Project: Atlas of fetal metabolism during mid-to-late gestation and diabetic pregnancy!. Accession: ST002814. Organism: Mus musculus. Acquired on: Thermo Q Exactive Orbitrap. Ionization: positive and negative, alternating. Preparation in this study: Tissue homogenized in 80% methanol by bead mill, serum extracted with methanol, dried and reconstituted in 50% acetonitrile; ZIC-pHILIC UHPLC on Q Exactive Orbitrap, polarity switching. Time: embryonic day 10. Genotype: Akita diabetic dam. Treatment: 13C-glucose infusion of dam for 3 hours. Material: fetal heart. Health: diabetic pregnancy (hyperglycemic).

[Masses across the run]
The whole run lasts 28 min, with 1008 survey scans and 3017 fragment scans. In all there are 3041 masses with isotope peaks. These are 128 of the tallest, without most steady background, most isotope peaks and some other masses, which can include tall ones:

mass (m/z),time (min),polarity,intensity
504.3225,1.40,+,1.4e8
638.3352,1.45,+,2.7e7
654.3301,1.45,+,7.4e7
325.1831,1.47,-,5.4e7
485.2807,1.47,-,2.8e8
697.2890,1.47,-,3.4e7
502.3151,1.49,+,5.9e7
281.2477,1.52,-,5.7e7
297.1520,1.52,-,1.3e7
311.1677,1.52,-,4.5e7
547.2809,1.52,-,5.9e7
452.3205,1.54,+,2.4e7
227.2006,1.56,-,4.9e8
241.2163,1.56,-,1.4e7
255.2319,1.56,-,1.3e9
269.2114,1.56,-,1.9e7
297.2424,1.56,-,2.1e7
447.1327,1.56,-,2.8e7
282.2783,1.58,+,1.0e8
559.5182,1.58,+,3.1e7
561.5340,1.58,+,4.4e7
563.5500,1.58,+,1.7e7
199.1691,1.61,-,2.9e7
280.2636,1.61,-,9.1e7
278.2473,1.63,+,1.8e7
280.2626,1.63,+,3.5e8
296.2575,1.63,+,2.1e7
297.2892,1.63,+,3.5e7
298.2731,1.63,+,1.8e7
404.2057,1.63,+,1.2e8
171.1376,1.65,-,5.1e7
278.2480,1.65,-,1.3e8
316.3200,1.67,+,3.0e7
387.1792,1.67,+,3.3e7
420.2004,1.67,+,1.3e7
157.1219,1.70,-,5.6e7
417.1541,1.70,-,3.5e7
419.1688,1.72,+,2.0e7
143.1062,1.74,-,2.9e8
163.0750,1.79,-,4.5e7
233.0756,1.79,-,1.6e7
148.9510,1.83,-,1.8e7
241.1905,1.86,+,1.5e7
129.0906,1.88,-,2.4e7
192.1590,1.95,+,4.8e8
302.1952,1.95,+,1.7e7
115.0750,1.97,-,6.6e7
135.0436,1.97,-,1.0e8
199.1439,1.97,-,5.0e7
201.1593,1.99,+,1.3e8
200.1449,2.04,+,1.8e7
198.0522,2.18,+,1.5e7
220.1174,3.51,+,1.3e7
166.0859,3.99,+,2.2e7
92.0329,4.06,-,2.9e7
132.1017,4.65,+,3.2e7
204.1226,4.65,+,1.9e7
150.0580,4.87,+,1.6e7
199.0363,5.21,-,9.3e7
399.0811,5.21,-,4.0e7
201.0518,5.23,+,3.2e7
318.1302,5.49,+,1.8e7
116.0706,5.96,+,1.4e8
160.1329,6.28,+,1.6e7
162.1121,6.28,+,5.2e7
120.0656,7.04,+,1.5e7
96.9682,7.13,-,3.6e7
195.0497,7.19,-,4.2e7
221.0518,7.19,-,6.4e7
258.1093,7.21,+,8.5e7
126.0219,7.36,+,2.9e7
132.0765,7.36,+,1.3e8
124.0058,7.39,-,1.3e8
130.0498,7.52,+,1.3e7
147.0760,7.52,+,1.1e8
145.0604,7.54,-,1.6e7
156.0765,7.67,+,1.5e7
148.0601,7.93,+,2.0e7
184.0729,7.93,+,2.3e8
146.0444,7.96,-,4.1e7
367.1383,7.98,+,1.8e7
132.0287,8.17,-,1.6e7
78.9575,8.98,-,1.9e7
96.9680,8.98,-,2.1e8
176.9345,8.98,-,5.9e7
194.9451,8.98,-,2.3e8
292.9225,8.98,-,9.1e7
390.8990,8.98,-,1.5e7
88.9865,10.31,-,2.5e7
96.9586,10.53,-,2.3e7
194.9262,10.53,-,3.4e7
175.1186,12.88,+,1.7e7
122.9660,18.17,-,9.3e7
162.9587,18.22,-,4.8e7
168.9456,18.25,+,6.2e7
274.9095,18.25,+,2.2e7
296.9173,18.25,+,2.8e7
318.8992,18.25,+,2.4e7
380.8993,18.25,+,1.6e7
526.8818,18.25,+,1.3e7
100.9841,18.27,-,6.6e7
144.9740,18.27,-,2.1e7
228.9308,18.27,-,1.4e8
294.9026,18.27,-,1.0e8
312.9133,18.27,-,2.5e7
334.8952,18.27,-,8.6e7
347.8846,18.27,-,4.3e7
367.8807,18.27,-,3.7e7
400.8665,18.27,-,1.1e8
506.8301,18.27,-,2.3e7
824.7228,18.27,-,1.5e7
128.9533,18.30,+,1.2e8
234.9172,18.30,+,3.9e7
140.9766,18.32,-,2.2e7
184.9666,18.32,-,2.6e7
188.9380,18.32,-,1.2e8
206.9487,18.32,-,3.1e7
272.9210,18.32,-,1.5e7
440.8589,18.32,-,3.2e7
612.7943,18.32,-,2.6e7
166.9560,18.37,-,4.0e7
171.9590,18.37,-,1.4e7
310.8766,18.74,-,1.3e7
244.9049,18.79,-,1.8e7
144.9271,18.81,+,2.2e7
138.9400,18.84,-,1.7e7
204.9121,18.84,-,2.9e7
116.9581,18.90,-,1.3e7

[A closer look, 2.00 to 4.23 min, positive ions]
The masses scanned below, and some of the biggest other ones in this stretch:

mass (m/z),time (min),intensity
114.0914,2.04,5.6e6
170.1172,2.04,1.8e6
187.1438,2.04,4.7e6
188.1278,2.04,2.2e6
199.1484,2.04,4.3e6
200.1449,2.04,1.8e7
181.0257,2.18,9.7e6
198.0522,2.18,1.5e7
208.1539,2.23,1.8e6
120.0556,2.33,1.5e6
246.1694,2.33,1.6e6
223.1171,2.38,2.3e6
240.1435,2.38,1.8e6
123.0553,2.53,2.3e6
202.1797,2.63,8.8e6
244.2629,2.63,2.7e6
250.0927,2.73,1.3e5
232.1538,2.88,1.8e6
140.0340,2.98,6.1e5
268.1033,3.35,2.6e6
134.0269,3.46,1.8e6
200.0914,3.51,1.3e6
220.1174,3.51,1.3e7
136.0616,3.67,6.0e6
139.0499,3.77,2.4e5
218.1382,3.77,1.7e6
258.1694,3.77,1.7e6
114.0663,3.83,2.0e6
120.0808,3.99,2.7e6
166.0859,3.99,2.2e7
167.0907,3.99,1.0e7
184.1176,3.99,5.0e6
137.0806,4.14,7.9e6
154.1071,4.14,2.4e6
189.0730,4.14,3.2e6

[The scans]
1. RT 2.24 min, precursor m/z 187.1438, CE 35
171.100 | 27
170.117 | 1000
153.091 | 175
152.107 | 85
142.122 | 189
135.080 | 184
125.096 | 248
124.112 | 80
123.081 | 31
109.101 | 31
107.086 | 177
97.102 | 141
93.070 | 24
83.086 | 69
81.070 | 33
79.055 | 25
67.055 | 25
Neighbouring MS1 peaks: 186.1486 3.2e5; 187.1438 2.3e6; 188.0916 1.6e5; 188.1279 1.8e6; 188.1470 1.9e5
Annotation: Ion formula C9H19N2O2+; adduct and structure open. Confidence 1.00.
Assigned peaks: 83.086 = C6H11+ (loss of C3H8N2O2); 97.102 = C7H13+ (loss of C2H6N2O2); 107.086 = C8H11+; 124.112 = C8H14N+ (loss of CH5NO2); 125.096 = C8H13O+ (loss of CH6N2O); 142.122 = C8H16NO+ (loss of CH3NO); 152.107 = C9H14NO+ (loss of H2O + NH3); 170.117 = C9H16NO2+ (loss of NH3)
Candidates for C9H18N2O2 [M+H]+, with the chance of each: nonanediamide, NC(=O)CCCCCCCC(N)=O (37%); something else (63%)

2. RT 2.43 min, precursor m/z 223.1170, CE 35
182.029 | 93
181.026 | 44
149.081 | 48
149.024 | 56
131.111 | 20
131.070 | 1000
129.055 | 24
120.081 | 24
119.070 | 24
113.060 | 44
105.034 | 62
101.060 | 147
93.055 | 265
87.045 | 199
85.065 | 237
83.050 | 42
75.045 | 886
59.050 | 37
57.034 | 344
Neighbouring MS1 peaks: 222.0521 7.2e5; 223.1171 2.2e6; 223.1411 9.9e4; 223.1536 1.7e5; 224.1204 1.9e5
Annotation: Ion C9H19O6+, likely [M+H]+ of C9H18O6; structure open. Confidence 0.98.
Assigned peaks: 57.034 = C3H5O+ (loss of C6H14O5); 75.045 = C3H7O2+ (loss of C6H12O4); 83.050 = C5H7O+; 85.065 = C5H9O+ (loss of C4H10O5); 87.045 = C4H7O2+ (loss of C5H12O4); 93.055 = C3H9O3+ (loss of C6H10O3); 101.060 = C5H9O2+ (loss of C4H10O4); 105.034 = C7H5O+; 113.060 = C6H9O2+; 131.070 = C6H11O3+ (loss of C3H8O3); 149.081 = C6H13O4+ (loss of C3H6O2)
Candidates for C9H18O6 [M+H]+, with the chance of each: OCC(O)COCC1COC(CO)CO1 (16%); OCC(O)COCC(O)COCC1CO1 (in silico) (7%); 3-[3-hydroxy-2-(oxiran-2-ylmethoxy)propoxy]propane-1,2-diol, OCC(O)COCC(CO)OCC1CO1 (7%); OCC(O)COCC1COCC(CO)O1 (4%); something else (66%)

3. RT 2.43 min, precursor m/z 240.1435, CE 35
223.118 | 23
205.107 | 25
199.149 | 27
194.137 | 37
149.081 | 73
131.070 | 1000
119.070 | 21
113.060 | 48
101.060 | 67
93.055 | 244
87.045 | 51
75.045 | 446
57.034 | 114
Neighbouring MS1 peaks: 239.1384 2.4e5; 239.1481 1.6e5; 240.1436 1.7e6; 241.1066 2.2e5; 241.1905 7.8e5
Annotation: Comes out with scan 2, and the two masses fit one molecule, C9H18O6, as [M+H]+ there and [M+NH4]+ here. So this ion is probably C9H22NO6+.
Assigned peaks: 57.034 = C3H5O+; 75.045 = C3H7O2+ (loss of C6H15NO4); 87.045 = C4H7O2+; 93.055 = C3H9O3+ (loss of C6H13NO3); 101.060 = C5H9O2+; 113.060 = C6H9O2+; 131.070 = C6H11O3+; 149.081 = C6H13O4+ (loss of C3H9NO2)

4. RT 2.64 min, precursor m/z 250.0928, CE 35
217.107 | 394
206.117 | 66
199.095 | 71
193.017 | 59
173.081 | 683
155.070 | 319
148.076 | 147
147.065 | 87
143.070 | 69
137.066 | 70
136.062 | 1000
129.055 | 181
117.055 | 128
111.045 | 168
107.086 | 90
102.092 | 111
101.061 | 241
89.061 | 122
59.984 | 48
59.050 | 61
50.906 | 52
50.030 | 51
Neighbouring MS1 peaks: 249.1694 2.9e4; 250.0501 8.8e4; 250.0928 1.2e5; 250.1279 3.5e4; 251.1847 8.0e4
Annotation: Ion formula C10H12N5O3+; adduct and structure open. Another ion of the same compound would help confirm this. Confidence 0.90.
Assigned peaks: 59.050 = C3H7O+ (loss of C7H5N5O2); 89.061 = C4H9O2+ (loss of C6H3N5O); 101.061 = C5H9O2+ (loss of C5H3N5O); 111.045 = C6H7O2+ (loss of C4H5N5O); 117.055 = C5H9O3+ (loss of C5H3N5); 129.055 = C6H9O3+ (loss of C4H3N5); 136.062 = C5H6N5+ (loss of C5H6O3)

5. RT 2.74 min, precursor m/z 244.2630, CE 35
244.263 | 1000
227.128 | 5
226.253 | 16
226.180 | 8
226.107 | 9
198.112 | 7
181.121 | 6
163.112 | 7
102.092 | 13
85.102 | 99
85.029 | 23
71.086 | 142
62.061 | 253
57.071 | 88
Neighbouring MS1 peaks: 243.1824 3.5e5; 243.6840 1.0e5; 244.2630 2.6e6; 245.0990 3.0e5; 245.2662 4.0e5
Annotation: Ion formula C15H34NO+; adduct and structure open. Confidence 1.00.
Assigned peaks: 57.071 = C4H9+ (loss of C11H25NO); 62.061 = C2H8NO+ (loss of C13H26); 71.086 = C5H11+ (loss of C10H23NO); 85.102 = C6H13+ (loss of C9H21NO); 102.092 = C5H12NO+ (loss of C10H22); 226.253 = C15H32N+ (loss of H2O); 244.263 = precursor

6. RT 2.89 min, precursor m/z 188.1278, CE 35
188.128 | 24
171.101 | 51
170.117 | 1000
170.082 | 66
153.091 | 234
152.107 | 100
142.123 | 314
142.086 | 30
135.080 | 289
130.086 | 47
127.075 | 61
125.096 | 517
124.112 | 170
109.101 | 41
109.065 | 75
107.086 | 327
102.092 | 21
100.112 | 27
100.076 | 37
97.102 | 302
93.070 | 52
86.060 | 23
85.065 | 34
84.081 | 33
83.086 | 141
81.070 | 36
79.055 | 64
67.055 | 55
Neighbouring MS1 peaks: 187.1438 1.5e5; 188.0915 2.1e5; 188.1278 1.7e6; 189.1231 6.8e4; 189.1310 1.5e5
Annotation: [M+H]+ of C9H17NO3; best candidate, uncertain: 9-amino-9-oxononanoic acid, NC(=O)CCCCCCCC(=O)O. Confidence 0.52. Likely class: Fatty Acyls.
Assigned peaks: 67.055 = C5H7+ (loss of C4H11NO3); 79.055 = C6H7+; 83.086 = C6H11+ (loss of C3H7NO3); 93.070 = C7H9+; 97.102 = C7H13+ (loss of C2H5NO3); 107.086 = C8H11+; 109.065 = C7H9O+; 109.101 = C8H13+ (loss of CH5NO3); 124.112 = C8H14N+ (loss of CH2O2 + H2O); 125.096 = C8H13O+ (loss of CH5NO2); 127.075 = C7H11O2+ (loss of C2H7NO); 130.086 = C6H12NO2+ (loss of C3H6O); 135.080 = C9H11O+ (loss of 2 H2O + NH3); 142.123 = C8H16NO+ (loss of CH2O2); 152.107 = C9H14NO+ (loss of 2 H2O); 153.091 = C9H13O2+ (loss of H2O + NH3); 170.117 = C9H16NO2+ (loss of H2O); 171.101 = C9H15O3+ (loss of NH3); 188.128 = precursor
Candidates for C9H17NO3 [M+H]+, with the chance of each: 9-amino-9-oxononanoic acid, NC(=O)CCCCCCCC(=O)O (52%); 8-amino-7-oxononanoic acid, CC(N)C(=O)CCCCCC(=O)O (7%); 8-amino-2-methyl-8-oxooctanoic acid, CC(CCCCCC(N)=O)C(=O)O (5%); something else (36%)

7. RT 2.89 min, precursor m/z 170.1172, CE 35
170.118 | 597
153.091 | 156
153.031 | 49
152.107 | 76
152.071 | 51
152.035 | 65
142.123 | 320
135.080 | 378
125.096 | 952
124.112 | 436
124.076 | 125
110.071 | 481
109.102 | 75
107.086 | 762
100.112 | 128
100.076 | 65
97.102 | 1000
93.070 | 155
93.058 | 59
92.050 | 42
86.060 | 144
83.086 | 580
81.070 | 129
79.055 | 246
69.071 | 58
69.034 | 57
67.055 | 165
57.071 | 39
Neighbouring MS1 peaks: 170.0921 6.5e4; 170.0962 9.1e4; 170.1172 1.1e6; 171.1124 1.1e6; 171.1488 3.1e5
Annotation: Appears at about the same time as scan 6, and the two masses fit one molecule, C9H17NO3, as [M+H]+ there and [M+H-H2O]+ here. That would make the ion C9H16NO2+.
Assigned peaks: 67.055 = C5H7+ (loss of C4H9NO2); 69.034 = C4H5O+ (loss of C5H11NO); 69.071 = C5H9+ (loss of C4H7NO2); 79.055 = C6H7+ (loss of C3H9NO2); 81.070 = C6H9+ (loss of C3H7NO2); 83.086 = C6H11+ (loss of C3H5NO2); 86.060 = C4H8NO+ (loss of C5H8O); 92.050 = C6H6N+; 93.070 = C7H9+ (loss of C2H7NO2); 97.102 = C7H13+ (loss of C2H3NO2); 100.076 = C5H10NO+ (loss of C4H6O); 100.112 = C6H14N+ (loss of C3H2O2); 107.086 = C8H11+ (loss of CH5NO2); 109.102 = C8H13+ (loss of CH3NO2); 124.076 = C7H10NO+ (loss of C2H6O); 124.112 = C8H14N+ (loss of CH2O2); 125.096 = C8H13O+ (loss of CH3NO); 135.080 = C9H11O+ (loss of H2O + NH3); 142.123 = C8H16NO+ (loss of CO); 152.107 = C9H14NO+ (loss of H2O); 153.091 = C9H13O2+ (loss of NH3); 170.118 = precursor

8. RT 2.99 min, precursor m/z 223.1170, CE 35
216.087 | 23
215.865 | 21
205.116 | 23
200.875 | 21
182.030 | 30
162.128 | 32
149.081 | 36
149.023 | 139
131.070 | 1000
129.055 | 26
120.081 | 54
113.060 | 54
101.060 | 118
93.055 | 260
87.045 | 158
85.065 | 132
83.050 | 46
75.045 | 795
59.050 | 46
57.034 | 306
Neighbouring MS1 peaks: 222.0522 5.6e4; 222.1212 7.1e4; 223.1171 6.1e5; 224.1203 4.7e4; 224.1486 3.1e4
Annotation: Ion C9H19O6+, likely [M+H]+ of C9H18O6; structure open. Confidence 0.99.
Assigned peaks: 57.034 = C3H5O+ (loss of C6H14O5); 59.050 = C3H7O+ (loss of C6H12O5); 75.045 = C3H7O2+ (loss of C6H12O4); 83.050 = C5H7O+; 85.065 = C5H9O+ (loss of C4H10O5); 87.045 = C4H7O2+ (loss of C5H12O4); 93.055 = C3H9O3+ (loss of C6H10O3); 101.060 = C5H9O2+ (loss of C4H10O4); 113.060 = C6H9O2+; 131.070 = C6H11O3+ (loss of C3H8O3)
Candidates for C9H18O6 [M+H]+, with the chance of each: OCC(O)COCC1COC(CO)CO1 (16%); OCC(O)COCC(O)COCC1CO1 (in silico) (7%); 3-[3-hydroxy-2-(oxiran-2-ylmethoxy)propoxy]propane-1,2-diol, OCC(O)COCC(CO)OCC1CO1 (7%); OCC(O)COCC1COCC(CO)O1 (4%); something else (66%)

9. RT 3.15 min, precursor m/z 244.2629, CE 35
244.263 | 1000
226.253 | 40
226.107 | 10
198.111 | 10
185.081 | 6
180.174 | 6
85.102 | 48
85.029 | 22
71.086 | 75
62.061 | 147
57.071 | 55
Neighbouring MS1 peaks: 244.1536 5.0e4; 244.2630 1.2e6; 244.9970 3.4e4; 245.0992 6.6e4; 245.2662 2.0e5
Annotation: Ion C15H34NO+, likely [M+H]+ of C15H33NO; structure open. Confidence 0.96.
Assigned peaks: 57.071 = C4H9+ (loss of C11H25NO); 62.061 = C2H8NO+ (loss of C13H26); 71.086 = C5H11+ (loss of C10H23NO); 85.102 = C6H13+ (loss of C9H21NO); 226.253 = C15H32N+ (loss of H2O); 244.263 = precursor
Candidates for C15H33NO [M+H]+, with the chance of each: 2-(tridecan-2-ylamino)ethanol, CCCCCCCCCCCC(C)NCCO (15%); something else (85%)

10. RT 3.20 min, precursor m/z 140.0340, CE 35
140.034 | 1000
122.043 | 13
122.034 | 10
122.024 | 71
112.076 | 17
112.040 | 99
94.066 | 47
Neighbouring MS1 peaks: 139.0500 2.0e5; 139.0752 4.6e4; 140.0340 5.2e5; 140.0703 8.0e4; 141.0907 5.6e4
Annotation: Ion C6H6NO3+, likely [M+H]+ of C6H5NO3; structure open. Confidence 0.94.
Assigned peaks: 112.040 = C5H6NO2+ (loss of CO); 122.024 = C6H4NO2+ (loss of H2O); 140.034 = precursor
Candidates for C6H5NO3 [M+H]+, with the chance of each: 2-oxo-1H-pyridine-3-carboxylic acid, O=C(O)c1ccc[nH]c1=O (23%); 5-hydroxy-6-oxo-1H-pyridine-2-carbaldehyde, O=Cc1ccc(O)c(=O)[nH]1 (4%); something else (73%)

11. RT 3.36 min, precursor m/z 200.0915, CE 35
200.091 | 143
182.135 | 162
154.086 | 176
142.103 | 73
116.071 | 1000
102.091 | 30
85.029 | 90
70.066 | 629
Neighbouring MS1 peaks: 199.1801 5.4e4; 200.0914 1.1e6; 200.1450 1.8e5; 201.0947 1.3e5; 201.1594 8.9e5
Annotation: Ion C9H14NO4+, likely [M+H]+ of C9H13NO4; structure open. Confidence 0.98.
Assigned peaks: 70.066 = C4H8N+ (loss of C5H6O4); 85.029 = C4H5O2+ (loss of C5H9NO2); 116.071 = C5H10NO2+ (loss of C4H4O2); 154.086 = C8H12NO2+ (loss of CH2O2); 200.091 = precursor
Candidates for C9H13NO4 [M+H]+, with the chance of each: 1-(3-oxobutanoyl)pyrrolidine-2-carboxylic acid, CC(=O)CC(=O)N1CCCC1C(=O)O (in silico) (14%); 1-(4-oxobutanoyl)pyrrolidine-2-carboxylic acid, O=CCCC(=O)N1CCCC1C(=O)O (6%); (2-oxo-2-pyrrolidin-2-ylacetyl) propanoate, CCC(=O)OC(=O)C(=O)C1CCCN1 (6%); something else (74%)

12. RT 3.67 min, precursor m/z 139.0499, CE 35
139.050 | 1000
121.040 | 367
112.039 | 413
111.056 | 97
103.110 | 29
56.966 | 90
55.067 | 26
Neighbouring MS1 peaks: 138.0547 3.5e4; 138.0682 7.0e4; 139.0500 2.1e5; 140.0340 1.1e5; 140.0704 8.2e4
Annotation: Ion C6H7N2O2+, likely [M+H]+ of C6H6N2O2; structure open. Confidence 0.84.
Assigned peaks: 111.056 = C5H7N2O+ (loss of CO); 112.039 = C5H6NO2+ (loss of HCN); 121.040 = C6H5N2O+ (loss of H2O); 139.050 = precursor
Candidates for C6H6N2O2 [M+H]+, with the chance of each: 2-aminonicotinic acid, Nc1ncccc1C(=O)O (25%); 5H-1,3-diazepine-6-carboxylic acid, O=C(O)C1=CN=CN=CC1 (5%); something else (70%)

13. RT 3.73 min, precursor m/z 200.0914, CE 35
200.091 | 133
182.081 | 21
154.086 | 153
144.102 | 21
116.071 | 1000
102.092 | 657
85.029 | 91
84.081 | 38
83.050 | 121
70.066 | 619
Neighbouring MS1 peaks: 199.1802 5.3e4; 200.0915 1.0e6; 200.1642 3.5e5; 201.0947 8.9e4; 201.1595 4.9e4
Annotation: Ion C9H14NO4+, likely [M+H]+ of C9H13NO4; structure open. Confidence 0.96. Likely class: Carboxylic acids and derivatives.
Assigned peaks: 70.066 = C4H8N+ (loss of C5H6O4); 83.050 = C5H7O+ (loss of C4H7NO3); 85.029 = C4H5O2+ (loss of C5H9NO2); 102.092 = C5H12NO+ (loss of C4H2O3); 116.071 = C5H10NO2+ (loss of C4H4O2); 154.086 = C8H12NO2+ (loss of CH2O2); 200.091 = precursor
Candidates for C9H13NO4 [M+H]+, with the chance of each: 1-(3-oxobutanoyl)pyrrolidine-2-carboxylic acid, CC(=O)CC(=O)N1CCCC1C(=O)O (in silico) (14%); 1-(4-oxobutanoyl)pyrrolidine-2-carboxylic acid, O=CCCC(=O)N1CCCC1C(=O)O (6%); (2-oxo-2-pyrrolidin-2-ylacetyl) propanoate, CCC(=O)OC(=O)C(=O)C1CCCN1 (6%); something else (74%)

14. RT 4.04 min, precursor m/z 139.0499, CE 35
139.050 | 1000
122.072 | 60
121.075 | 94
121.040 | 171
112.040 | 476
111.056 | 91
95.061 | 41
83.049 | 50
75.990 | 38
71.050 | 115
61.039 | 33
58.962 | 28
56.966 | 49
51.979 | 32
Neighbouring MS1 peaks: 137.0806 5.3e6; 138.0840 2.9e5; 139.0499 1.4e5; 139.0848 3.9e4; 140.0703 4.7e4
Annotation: Ion C6H7N2O2+, likely [M+H]+ of C6H6N2O2; structure open. Confidence 0.77.
Assigned peaks: 71.050 = C4H7O+ (loss of C2N2O); 83.049 = C5H7O+ (loss of CN2O); 95.061 = C5H7N2+ (loss of CO2); 111.056 = C5H7N2O+ (loss of CO); 112.040 = C5H6NO2+ (loss of HCN); 121.040 = C6H5N2O+ (loss of H2O); 139.050 = precursor
Candidates for C6H6N2O2 [M+H]+, with the chance of each: 2-aminonicotinic acid, Nc1ncccc1C(=O)O (24%); 5H-1,3-diazepine-6-carboxylic acid, O=C(O)C1=CN=CN=CC1 (5%); something else (71%)

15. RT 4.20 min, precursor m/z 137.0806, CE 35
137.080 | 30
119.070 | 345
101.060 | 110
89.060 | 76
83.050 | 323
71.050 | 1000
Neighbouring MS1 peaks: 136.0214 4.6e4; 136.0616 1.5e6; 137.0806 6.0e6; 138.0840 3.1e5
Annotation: Ion formula C5H13O4+; adduct and structure open. Confidence 1.00.
Assigned peaks: 71.050 = C4H7O+; 83.050 = C5H7O+ (loss of 3 H2O); 89.060 = C4H9O2+ (loss of CH4O2); 101.060 = C5H9O2+ (loss of 2 H2O); 119.070 = C5H11O3+ (loss of H2O); 137.080 = precursor

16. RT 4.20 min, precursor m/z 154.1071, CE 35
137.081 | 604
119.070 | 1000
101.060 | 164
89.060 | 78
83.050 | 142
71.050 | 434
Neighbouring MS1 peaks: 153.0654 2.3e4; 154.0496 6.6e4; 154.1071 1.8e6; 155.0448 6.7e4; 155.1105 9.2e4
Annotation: [M+NH4]+ of C5H12O4, probably Pentaerythritol, OCC(CO)(CO)CO. Confidence 0.74. Likely class: Organooxygen compounds.
Assigned peaks: 71.050 = C4H7O+; 83.050 = C5H7O+; 89.060 = C4H9O2+; 101.060 = C5H9O2+ (loss of 2 H2O + NH3); 119.070 = C5H11O3+ (loss of H2O + NH3); 137.081 = C5H13O4+ (loss of NH3)
Candidates for C5H12O4 [M+NH4]+, with the chance of each: Pentaerythritol, OCC(CO)(CO)CO (74%); 2-Methylerythritol, CC(O)(CO)C(O)CO (3%); something else (23%)

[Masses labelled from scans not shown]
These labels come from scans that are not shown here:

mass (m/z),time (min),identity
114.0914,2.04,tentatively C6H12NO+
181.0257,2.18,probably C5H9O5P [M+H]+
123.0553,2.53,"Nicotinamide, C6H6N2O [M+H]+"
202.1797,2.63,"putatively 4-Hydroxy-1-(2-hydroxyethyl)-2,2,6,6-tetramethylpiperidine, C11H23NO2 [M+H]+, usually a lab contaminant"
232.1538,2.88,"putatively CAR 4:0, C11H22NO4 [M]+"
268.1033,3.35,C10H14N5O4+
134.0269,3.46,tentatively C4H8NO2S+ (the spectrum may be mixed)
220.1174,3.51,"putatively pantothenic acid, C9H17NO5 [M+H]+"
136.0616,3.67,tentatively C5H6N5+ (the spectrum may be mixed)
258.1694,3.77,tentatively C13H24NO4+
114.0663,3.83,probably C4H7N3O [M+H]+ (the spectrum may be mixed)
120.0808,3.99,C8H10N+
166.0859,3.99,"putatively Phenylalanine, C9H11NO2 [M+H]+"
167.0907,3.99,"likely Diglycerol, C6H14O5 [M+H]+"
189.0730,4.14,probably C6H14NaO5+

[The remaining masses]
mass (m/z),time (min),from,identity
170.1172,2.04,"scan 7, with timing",probably [M+H-H2O]+ of the molecule that gives 188.1278 (tentatively 9-amino-9-oxononanoic acid)
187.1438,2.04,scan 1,C9H19N2O2+
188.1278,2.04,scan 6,"tentatively 9-amino-9-oxononanoic acid, C9H17NO3 [M+H]+"
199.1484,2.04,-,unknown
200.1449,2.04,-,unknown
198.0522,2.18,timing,probably [M+NH4]+ of the molecule that gives 181.0257 (C5H9O5P)
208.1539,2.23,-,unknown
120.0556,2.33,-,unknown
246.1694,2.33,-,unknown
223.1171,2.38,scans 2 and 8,probably C9H18O6 [M+H]+
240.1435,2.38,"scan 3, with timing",probably [M+NH4]+ of the molecule that gives 223.1171 (C9H18O6)
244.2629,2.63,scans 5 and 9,probably C15H33NO [M+H]+
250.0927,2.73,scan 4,probably C10H12N5O3+
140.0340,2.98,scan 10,probably C6H5NO3 [M+H]+
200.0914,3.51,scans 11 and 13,probably C9H13NO4 [M+H]+
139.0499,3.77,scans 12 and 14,probably C6H6N2O2 [M+H]+
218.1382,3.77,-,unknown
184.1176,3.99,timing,probably [M+NH4]+ of the molecule that gives 167.0907 (likely Diglycerol)
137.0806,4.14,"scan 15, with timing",probably [M+H]+ of the molecule that gives 154.1071 (likely Pentaerythritol)
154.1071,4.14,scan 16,"likely Pentaerythritol, C5H12O4 [M+NH4]+"

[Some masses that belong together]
- At 2.04 min, 2 masses probably come from one molecule, tentatively 9-amino-9-oxononanoic acid (C9H17NO3): 188.1278 [M+H]+ and 170.1172 [M+H-H2O]+.
- At 2.18 min, 2 masses probably come from one molecule, C5H9O5P: 181.0257 [M+H]+ and 198.0522 [M+NH4]+.
- At 2.38 min, 2 masses probably come from one molecule, C9H18O6: 223.1171 [M+H]+ and 240.1435 [M+NH4]+.
- At 3.99 min, 2 masses probably come from one molecule, likely Diglycerol (C6H14O5): 167.0907 [M+H]+ and 184.1176 [M+NH4]+.
- At 4.14 min, 2 masses probably come from one molecule, likely Pentaerythritol (C5H12O4): 154.1071 [M+NH4]+ and 137.0806 [M+H]+.